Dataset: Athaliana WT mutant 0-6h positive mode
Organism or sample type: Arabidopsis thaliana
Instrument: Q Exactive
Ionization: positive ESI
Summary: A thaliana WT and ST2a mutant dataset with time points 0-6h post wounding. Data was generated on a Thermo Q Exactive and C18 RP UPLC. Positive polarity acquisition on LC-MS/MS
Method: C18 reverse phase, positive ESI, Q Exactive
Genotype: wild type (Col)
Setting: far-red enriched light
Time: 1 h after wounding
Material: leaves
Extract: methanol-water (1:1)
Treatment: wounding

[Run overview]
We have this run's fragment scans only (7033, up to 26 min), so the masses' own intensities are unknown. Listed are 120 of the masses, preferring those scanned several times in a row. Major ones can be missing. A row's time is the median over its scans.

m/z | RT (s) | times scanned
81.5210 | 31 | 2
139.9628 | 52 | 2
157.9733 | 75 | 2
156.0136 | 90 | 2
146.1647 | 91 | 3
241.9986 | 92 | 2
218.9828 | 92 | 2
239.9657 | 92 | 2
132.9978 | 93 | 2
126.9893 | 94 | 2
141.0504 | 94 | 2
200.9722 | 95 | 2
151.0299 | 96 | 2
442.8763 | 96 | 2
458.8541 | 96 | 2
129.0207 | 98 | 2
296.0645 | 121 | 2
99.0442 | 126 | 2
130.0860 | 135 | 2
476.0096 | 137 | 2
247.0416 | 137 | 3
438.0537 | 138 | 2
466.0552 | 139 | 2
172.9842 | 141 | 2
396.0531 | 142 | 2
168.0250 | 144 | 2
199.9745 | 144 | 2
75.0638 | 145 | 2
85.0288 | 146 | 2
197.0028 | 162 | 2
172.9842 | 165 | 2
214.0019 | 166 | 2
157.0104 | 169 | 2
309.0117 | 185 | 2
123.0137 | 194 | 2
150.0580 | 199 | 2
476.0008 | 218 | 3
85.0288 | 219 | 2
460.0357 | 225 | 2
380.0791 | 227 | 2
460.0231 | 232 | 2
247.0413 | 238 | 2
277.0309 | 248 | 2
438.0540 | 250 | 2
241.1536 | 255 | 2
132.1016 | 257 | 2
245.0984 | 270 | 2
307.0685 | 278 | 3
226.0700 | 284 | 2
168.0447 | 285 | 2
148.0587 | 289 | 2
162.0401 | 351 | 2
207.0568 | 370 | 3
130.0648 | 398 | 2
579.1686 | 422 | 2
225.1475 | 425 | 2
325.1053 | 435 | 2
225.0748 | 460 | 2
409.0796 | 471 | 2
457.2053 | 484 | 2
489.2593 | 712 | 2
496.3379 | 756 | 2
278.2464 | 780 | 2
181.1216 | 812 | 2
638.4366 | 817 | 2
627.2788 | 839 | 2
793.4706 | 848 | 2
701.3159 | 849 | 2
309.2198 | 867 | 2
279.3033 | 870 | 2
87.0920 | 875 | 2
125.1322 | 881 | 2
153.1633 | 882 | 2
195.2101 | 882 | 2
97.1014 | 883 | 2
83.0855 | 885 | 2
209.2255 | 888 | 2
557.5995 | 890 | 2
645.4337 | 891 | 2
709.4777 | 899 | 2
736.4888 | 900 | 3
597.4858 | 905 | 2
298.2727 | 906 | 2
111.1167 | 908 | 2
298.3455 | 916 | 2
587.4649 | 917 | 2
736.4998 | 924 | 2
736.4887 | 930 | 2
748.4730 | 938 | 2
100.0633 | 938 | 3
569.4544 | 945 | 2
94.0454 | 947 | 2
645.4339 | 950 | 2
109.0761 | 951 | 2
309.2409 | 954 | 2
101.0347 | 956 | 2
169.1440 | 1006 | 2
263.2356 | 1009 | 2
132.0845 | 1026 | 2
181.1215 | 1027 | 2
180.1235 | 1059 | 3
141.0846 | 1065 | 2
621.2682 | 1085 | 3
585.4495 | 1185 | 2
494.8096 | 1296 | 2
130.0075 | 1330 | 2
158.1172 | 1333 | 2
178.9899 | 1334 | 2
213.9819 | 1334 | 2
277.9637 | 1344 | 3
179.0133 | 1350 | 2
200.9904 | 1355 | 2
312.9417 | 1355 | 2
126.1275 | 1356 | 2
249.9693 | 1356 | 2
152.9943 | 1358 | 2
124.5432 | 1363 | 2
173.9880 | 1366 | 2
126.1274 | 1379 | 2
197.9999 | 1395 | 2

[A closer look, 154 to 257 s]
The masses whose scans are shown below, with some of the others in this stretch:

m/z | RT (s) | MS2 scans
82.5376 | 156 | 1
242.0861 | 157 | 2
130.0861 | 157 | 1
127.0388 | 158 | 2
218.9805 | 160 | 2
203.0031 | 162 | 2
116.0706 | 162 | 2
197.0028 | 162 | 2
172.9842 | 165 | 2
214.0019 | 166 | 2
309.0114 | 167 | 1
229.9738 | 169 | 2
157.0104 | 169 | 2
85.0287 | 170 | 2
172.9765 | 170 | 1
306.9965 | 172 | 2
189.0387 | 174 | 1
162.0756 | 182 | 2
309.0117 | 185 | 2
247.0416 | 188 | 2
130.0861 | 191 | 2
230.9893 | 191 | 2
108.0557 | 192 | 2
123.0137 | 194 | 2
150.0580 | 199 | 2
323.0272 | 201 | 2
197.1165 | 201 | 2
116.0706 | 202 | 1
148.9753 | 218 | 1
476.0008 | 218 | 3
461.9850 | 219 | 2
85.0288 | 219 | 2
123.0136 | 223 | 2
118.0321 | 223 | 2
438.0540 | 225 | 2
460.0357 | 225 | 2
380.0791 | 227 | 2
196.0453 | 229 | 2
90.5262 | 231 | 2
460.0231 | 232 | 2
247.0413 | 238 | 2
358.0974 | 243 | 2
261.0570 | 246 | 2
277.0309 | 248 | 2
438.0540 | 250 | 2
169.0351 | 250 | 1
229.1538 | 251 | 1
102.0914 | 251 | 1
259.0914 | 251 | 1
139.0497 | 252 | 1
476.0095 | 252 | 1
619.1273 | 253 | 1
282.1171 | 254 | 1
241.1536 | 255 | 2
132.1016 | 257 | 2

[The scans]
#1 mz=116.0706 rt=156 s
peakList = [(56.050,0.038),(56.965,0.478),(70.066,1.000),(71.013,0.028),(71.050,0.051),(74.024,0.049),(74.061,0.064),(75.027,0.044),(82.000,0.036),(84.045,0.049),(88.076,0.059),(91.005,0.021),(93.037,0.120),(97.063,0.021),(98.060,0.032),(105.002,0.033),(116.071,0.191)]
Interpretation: C5H10NO2+; most likely C5H9NO2 as [M+H]+. No structure assigned.
Chance of each structure for C5H9NO2 [M+H]+:
Allylglycine, C=CCC(N)C(=O)O 0.11
Proline, O=C(O)C1CCCN1 0.08
3-amino-5-methyloxolan-2-one, CC1CC(N)C(=O)O1 0.04
none of these 0.77
Peaks:
70.066 C4H8N+
71.050 C4H7O+
74.024 C2H4NO2+
74.061 C3H8NO+
84.045 C4H6NO+
88.076 C4H10NO+
116.071 C5H10NO2+ precursor

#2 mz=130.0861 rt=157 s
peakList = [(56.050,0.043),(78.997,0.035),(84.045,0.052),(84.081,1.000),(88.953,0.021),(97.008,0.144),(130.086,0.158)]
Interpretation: C6H12NO2+; most likely C6H11NO2 as [M+H]+. No structure assigned. Likely class: Carboxylic acids and derivatives.
Chance of each structure for C6H11NO2 [M+H]+:
Pipecolic acid, O=C(O)C1CCCCN1 0.47
N-Methyl-L-proline, CN1CCCC1C(=O)O 0.04
none of these 0.49
Peaks:
56.050 C3H6N+
84.045 C4H6NO+
84.081 C5H10N+
130.086 C6H12NO2+ precursor

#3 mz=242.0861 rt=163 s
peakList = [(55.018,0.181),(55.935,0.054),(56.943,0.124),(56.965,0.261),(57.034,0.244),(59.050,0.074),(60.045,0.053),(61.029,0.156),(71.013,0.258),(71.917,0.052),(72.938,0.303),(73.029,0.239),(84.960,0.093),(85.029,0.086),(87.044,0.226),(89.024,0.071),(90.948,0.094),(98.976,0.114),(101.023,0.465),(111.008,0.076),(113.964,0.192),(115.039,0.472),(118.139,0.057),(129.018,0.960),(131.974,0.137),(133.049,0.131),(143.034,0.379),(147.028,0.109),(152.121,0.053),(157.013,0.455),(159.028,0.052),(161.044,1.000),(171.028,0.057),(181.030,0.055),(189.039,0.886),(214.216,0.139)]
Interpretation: C7H16NO8+; most likely C7H12O8 as [M+NH4]+. No structure assigned.
Peaks:
55.018 C3H3O+
57.034 C3H5O+
59.050 C3H7O+
61.029 C2H5O2+
71.013 C3H3O2+
73.029 C3H5O2+
85.029 C4H5O2+
87.044 C4H7O2+
89.024 C3H5O3+
101.023 C4H5O3+
111.008 C5H3O3+
115.039 C5H7O3+
129.018 C5H5O4+
133.049 C5H9O4+
143.034 C6H7O4+
147.028 C5H7O5+
157.013 C6H5O5+
161.044 C6H9O5+
171.028 C7H7O5+
189.039 C7H9O6+

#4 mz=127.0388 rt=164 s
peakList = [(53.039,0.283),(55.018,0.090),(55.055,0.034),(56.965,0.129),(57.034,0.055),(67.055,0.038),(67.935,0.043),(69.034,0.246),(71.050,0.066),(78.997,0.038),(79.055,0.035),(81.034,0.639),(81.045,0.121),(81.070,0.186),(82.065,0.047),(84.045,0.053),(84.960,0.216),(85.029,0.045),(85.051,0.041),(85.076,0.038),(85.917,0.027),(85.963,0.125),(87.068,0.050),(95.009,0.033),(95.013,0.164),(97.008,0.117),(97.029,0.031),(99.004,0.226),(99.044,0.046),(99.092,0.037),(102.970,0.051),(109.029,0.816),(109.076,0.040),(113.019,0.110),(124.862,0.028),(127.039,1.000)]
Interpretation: The ion is C6H7O3+.
Peaks:
53.039 C4H5+
55.018 C3H3O+
55.055 C4H7+
57.034 C3H5O+
69.034 C4H5O+
71.050 C4H7O+
81.034 C5H5O+
85.029 C4H5O2+
95.013 C5H3O2+
99.044 C5H7O2+
109.029 C6H5O2+
127.039 C6H7O3+ precursor

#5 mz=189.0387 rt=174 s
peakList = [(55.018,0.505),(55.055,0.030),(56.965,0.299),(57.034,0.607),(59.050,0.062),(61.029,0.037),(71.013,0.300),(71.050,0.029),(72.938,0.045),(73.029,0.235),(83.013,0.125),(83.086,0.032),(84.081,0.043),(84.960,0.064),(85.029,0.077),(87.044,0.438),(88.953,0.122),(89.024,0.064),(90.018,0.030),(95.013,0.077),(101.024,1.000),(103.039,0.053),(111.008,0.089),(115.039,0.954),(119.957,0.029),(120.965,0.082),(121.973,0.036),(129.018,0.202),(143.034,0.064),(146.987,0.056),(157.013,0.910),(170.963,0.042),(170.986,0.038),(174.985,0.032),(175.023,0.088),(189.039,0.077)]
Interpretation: The ion is C7H9O6+.
Peaks:
55.018 C3H3O+
57.034 C3H5O+
59.050 C3H7O+
71.013 C3H3O2+
73.029 C3H5O2+
83.013 C4H3O2+
85.029 C4H5O2+
87.044 C4H7O2+
89.024 C3H5O3+
95.013 C5H3O2+
101.024 C4H5O3+
103.039 C4H7O3+
111.008 C5H3O3+
115.039 C5H7O3+
129.018 C5H5O4+
143.034 C6H7O4+
157.013 C6H5O5+
175.023 C6H7O6+
189.039 C7H9O6+ precursor

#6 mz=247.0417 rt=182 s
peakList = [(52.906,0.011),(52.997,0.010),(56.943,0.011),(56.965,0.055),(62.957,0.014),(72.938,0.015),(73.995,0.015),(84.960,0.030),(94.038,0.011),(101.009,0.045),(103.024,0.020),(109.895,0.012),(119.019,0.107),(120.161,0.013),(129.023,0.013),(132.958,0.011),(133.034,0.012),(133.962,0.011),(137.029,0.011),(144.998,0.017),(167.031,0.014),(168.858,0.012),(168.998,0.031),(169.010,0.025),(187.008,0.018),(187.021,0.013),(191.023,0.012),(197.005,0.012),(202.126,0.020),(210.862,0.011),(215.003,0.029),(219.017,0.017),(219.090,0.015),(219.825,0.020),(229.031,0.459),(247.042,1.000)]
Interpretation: C7H12NaO8+; most likely C7H12O8 as [M+Na]+. No structure assigned.
Chance of each structure for C7H12O8 [M+Na]+:
2,3-dihydroxy-3-(3,4,5-trihydroxyoxolan-2-yl)propanoic acid, O=C(O)C(O)C(O)C1OC(O)C(O)C1O 0.11
2,3,4,5,6-pentahydroxy-7-oxoheptanoic acid, O=CC(O)C(O)C(O)C(O)C(O)C(=O)O 0.09
2,3,4,5-tetrahydroxyheptanedioic acid, O=C(O)CC(O)C(O)C(O)C(O)C(=O)O 0.06
none of these 0.74
Peaks:
169.010 C5H6NaO5+
229.031 C7H10NaO7+
247.042 C7H12NaO8+ precursor

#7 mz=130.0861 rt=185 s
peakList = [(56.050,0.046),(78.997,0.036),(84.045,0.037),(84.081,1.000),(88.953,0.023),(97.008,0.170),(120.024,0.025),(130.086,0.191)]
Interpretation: C6H12NO2+; most likely C6H11NO2 as [M+H]+. No structure assigned. Likely class: Carboxylic acids and derivatives.
Chance of each structure for C6H11NO2 [M+H]+:
Pipecolic acid, O=C(O)C1CCCCN1 0.47
N-Methyl-L-proline, CN1CCCC1C(=O)O 0.04
none of these 0.49
Peaks:
56.050 C3H6N+
84.081 C5H10N+
130.086 C6H12NO2+ precursor

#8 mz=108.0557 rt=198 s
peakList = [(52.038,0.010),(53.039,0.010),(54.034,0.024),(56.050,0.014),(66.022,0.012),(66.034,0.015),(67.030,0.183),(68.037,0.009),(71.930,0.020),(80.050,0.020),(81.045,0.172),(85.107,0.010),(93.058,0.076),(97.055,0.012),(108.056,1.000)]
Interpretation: The ion is C5H6N3+.
Peaks:
53.039 C4H5+
54.034 C3H4N+
66.034 C4H4N+
67.030 C3H3N2+
81.045 C4H5N2+
108.056 C5H6N3+ precursor

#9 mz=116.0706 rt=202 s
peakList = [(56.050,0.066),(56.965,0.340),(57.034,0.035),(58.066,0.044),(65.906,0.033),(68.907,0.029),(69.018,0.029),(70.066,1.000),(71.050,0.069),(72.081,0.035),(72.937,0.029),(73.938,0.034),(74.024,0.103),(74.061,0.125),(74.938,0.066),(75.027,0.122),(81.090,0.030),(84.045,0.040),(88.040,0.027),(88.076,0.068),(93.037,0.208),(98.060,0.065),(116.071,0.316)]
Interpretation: C5H10NO2+; most likely C5H9NO2 as [M+H]+. No structure assigned.
Chance of each structure for C5H9NO2 [M+H]+:
Allylglycine, C=CCC(N)C(=O)O 0.11
Proline, O=C(O)C1CCCN1 0.08
3-amino-5-methyloxolan-2-one, CC1CC(N)C(=O)O1 0.04
none of these 0.77
Peaks:
56.050 C3H6N+
58.066 C3H8N+
70.066 C4H8N+
71.050 C4H7O+
74.024 C2H4NO2+
74.061 C3H8NO+
88.076 C4H10NO+
98.060 C5H8NO+
116.071 C5H10NO2+ precursor

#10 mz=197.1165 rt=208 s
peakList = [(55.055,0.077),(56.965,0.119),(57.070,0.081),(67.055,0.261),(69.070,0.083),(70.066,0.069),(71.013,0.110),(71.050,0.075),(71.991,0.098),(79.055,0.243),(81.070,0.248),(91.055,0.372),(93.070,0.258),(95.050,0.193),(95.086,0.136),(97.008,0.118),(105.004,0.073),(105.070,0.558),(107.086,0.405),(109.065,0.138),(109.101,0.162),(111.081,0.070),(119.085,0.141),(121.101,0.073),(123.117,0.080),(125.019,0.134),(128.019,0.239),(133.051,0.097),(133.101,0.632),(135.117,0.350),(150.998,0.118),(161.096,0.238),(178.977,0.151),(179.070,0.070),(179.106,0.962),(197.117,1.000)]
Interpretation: Tentative: Loliolide (C11H16O3, [M+H]+), CC1(C)CC(O)CC2(C)OC(=O)C=C12, or a close isomer. (Organoheterocyclic compounds > Benzofurans).
Peaks:
79.055 C6H7+
81.070 C6H9+
91.055 C7H7+
93.070 C7H9+
95.050 C6H7O+
95.086 C7H11+
105.070 C8H9+
107.086 C8H11+
109.065 C7H9O+
109.101 C8H13+
119.085 C9H11+
123.117 C9H15+
133.101 C10H13+
135.117 C10H15+
161.096 C11H13O+
179.106 C11H15O2+
197.117 C11H17O3+ precursor

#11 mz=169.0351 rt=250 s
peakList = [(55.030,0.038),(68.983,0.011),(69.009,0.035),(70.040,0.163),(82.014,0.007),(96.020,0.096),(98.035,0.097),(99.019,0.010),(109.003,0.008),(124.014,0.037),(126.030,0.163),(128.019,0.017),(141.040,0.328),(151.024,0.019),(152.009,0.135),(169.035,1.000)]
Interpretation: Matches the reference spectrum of Uric acid. Formula C5H4N4O3, ion [M+H]+, structure O=c1[nH]c(=O)c2[nH]c(=O)[nH]c2[nH]1. Class: Organoheterocyclic compounds > Imidazopyrimidines.
Peaks:
55.030 C2H3N2+
69.009 C2HN2O+
96.020 C3H2N3O+
98.035 C3H4N3O+
99.019 C3H3N2O2+
109.003 C4HN2O2+
124.014 C4H2N3O2+
126.030 C4H4N3O2+
141.040 C4H5N4O2+
151.024 C5H3N4O2+
169.035 C5H5N4O3+ precursor

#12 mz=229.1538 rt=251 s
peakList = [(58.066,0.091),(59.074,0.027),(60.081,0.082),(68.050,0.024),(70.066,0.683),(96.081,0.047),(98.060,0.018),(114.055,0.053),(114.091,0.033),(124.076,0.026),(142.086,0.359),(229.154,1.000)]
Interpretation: The ion is C11H21N2O3+. Likely class: Carboxylic acids and derivatives.
Peaks:
58.066 C3H8N+
60.081 C3H10N+
70.066 C4H8N+
96.081 C6H10N+
114.055 C5H8NO2+
114.091 C6H12NO+
142.086 C7H12NO2+
229.154 C11H21N2O3+ precursor

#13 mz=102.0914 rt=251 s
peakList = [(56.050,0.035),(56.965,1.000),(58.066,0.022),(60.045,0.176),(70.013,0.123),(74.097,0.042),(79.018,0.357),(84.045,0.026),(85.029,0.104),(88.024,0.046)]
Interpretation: Best ion formula, uncertain: C5H12NO+. This ion alone may not settle the call. Much of the strong signal is not assigned to this ion.

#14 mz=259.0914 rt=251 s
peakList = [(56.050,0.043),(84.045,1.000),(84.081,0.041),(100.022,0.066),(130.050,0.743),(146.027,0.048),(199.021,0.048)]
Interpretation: The ion is C10H15N2O6+. Likely class: Carboxylic acids and derivatives.
Peaks:
56.050 C3H6N+
84.045 C4H6NO+
84.081 C5H10N+
130.050 C5H8NO3+

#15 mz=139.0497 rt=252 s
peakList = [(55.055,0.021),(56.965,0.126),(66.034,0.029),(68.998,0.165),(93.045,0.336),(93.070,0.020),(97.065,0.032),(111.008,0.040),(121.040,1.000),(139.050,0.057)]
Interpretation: C6H7N2O2+; most likely C6H6N2O2 as [M+H]+. No structure assigned.
Peaks:
68.998 C3HO2+
93.045 C5H5N2+
121.040 C6H5N2O+
139.050 C6H7N2O2+ precursor

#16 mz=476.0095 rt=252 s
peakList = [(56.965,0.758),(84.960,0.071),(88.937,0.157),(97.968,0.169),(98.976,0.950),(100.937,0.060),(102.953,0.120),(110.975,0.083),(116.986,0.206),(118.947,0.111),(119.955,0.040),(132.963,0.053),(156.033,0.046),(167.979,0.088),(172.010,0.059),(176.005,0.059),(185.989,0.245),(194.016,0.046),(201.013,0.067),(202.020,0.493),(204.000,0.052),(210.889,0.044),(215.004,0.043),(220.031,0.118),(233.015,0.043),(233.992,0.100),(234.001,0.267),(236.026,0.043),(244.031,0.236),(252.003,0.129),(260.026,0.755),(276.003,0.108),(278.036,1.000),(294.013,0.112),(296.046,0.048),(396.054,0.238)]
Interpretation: Tentatively Glucoraphanin, C[S+]([O-])CCCCC(=NOS(=O)(=O)O)SC1OC(CO)C(O)C(O)C1O or a related isomer (C12H23NO10S3, [M+K]+).
Chance of each structure for C12H23NO10S3 [M+K]+:
Glucoraphanin, C[S+]([O-])CCCCC(=NOS(=O)(=O)O)SC1OC(CO)C(O)C(O)C1O 0.14
none of these 0.86
Peaks:
98.976 H3O4S+
110.975 CH3O4S+
156.033 C3H10NO4S+
233.015 C5H13O6S2+
233.992 C3H8NO9S+
252.003 C3H10NO10S+
260.026 C6H14NO6S2+
278.036 C6H16NO7S2+
294.013 C6H16NO6S3+
296.046 C10H18NO3S3+
396.054 C12H23KNO7S2+

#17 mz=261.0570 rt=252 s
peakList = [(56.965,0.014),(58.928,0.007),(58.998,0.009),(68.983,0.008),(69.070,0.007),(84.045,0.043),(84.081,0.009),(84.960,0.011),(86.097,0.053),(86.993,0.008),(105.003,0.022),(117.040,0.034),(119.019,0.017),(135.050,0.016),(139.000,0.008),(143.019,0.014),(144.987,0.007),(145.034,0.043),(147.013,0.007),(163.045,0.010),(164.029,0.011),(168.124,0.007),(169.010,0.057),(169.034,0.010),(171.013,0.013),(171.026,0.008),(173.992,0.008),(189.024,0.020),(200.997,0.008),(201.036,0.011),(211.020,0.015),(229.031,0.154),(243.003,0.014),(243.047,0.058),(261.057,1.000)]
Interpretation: Precursor loses H2O to 243.047, CH4O to 229.031.

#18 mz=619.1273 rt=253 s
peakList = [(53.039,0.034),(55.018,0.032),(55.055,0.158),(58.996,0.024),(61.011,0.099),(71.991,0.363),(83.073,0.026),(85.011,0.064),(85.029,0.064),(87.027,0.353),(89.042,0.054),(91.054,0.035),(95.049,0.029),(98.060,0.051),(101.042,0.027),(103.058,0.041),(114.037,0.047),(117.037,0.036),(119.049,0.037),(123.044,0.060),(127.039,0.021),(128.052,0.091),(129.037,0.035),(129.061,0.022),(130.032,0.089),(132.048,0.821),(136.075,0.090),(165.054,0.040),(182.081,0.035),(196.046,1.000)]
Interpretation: Low-mass fragments fit 123.044 C7H7O2+, 98.060 C5H8NO+, 85.029 C4H5O2+, 55.055 C4H7+.

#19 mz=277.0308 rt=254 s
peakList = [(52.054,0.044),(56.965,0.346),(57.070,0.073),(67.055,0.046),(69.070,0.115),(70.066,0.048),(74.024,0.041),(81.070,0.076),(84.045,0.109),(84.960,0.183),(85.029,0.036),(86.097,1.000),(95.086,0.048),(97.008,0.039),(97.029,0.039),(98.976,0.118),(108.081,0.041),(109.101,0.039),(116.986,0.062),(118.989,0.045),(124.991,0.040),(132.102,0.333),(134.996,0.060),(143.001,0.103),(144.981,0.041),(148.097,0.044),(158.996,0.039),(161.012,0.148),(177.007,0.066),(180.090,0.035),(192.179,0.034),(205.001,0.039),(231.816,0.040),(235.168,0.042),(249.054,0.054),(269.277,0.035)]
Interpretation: Likely calcium adduct ion: CaC4H15NO10+.

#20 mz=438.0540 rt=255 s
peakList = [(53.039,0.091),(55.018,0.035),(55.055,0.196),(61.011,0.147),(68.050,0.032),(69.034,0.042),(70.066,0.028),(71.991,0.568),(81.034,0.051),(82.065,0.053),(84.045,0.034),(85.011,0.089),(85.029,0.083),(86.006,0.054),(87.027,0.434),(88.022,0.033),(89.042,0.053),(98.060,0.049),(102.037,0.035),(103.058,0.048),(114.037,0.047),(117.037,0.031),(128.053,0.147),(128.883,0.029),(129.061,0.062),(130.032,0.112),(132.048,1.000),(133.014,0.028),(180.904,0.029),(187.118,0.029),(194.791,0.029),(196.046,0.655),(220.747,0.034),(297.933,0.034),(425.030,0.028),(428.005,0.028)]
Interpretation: Elutes with scan 16, and together they fit one molecule, C12H23NO10S3, as [M+K]+ there and [M+H]+ here. Formula C12H23NO10S3, ion [M+H]+. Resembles Glucoraphanin (CS(=O)CCCCC(=NOS(=O)(=O)O)SC1OC(CO)C(O)C(O)C1O) but not peak for peak; possibly an isomer. (Organic oxygen compounds > Organooxygen compounds).
Peaks:
53.039 C4H5+
55.018 C3H3O+
55.055 C4H7+
61.011 C2H5S+
70.066 C4H8N+
71.991 C2H2NS+
81.034 C5H5O+
82.065 C5H8N+
85.011 C4H5S+
85.029 C4H5O2+
86.006 C3H4NS+
87.027 C4H7S+
88.022 C3H6NS+
89.042 C4H9S+
98.060 C5H8NO+
102.037 C4H8NS+
103.058 C5H11S+
114.037 C5H8NS+
117.037 C5H9OS+
128.053 C6H10NS+
130.032 C5H8NOS+
132.048 C5H10NOS+

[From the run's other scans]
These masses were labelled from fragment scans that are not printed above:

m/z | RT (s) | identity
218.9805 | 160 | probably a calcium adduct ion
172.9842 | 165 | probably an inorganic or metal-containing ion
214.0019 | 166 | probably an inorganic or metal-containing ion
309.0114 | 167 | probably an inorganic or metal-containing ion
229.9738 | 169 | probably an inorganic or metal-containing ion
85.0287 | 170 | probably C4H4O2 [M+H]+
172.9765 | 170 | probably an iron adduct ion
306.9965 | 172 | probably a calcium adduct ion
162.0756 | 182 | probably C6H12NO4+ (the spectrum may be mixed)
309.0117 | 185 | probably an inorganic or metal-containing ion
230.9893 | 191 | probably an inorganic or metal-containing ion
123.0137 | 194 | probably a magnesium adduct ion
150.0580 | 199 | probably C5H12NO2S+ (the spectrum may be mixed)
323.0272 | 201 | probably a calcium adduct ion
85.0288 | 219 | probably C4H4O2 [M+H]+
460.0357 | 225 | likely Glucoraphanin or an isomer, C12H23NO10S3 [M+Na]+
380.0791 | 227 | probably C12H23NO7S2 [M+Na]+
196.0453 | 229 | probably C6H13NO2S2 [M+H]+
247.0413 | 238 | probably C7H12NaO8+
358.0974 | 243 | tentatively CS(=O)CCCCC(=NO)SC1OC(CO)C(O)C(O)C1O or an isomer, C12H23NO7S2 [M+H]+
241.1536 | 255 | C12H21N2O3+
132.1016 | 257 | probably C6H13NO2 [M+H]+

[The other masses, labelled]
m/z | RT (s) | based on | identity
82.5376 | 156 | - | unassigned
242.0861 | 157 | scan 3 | probably C7H12O8 [M+NH4]+
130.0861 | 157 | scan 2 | probably C6H11NO2 [M+H]+
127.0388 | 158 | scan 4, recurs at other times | C6H7O3+ (perhaps background, or a peak's tail)
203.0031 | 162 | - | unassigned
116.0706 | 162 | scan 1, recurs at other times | probably C5H9NO2 [M+H]+ (perhaps background, or a peak's tail)
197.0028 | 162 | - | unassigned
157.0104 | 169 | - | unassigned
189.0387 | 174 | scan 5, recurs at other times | C7H9O6+ (perhaps background, or a peak's tail)
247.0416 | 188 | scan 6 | probably C7H12O8 [M+Na]+
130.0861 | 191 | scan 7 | probably C6H11NO2 [M+H]+
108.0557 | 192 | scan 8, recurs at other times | C5H6N3+ (perhaps background, or a peak's tail)
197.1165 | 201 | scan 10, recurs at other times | tentatively Loliolide or an isomer, C11H16O3 [M+H]+ (perhaps background, or a peak's tail)
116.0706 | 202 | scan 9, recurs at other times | probably C5H9NO2 [M+H]+ (perhaps background, or a peak's tail)
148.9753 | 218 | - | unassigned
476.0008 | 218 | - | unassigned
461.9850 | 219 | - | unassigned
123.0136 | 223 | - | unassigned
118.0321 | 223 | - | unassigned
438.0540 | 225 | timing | probably [M+H]+ of the molecule that gives 460.0357 (likely Glucoraphanin or an isomer)
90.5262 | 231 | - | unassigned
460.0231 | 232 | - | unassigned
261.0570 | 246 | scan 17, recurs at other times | unassigned (perhaps background, or a peak's tail)
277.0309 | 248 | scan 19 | probably a calcium adduct ion
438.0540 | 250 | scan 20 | tentatively Glucoraphanin or an isomer, C12H23NO10S3 [M+H]+
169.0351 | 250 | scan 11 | putatively Uric acid, C5H4N4O3 [M+H]+
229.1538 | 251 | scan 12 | C11H21N2O3+
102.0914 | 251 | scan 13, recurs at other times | tentatively C5H12NO+ (the spectrum may be mixed) (perhaps background, or a peak's tail)
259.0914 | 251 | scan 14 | C10H15N2O6+
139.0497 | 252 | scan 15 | probably C6H6N2O2 [M+H]+
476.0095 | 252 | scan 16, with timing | probably [M+K]+ of the molecule that gives 438.0540 (tentatively Glucoraphanin or an isomer)
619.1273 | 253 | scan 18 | unassigned
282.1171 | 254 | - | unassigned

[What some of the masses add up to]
- At 225 s, 2 masses probably come from one molecule, likely Glucoraphanin or an isomer (C12H23NO10S3): 460.0357 [M+Na]+ and 438.0540 [M+H]+.
- At 250 s, 2 masses probably come from one molecule, tentatively Glucoraphanin or an isomer (C12H23NO10S3): 438.0540 [M+H]+ and 476.0095 [M+K]+.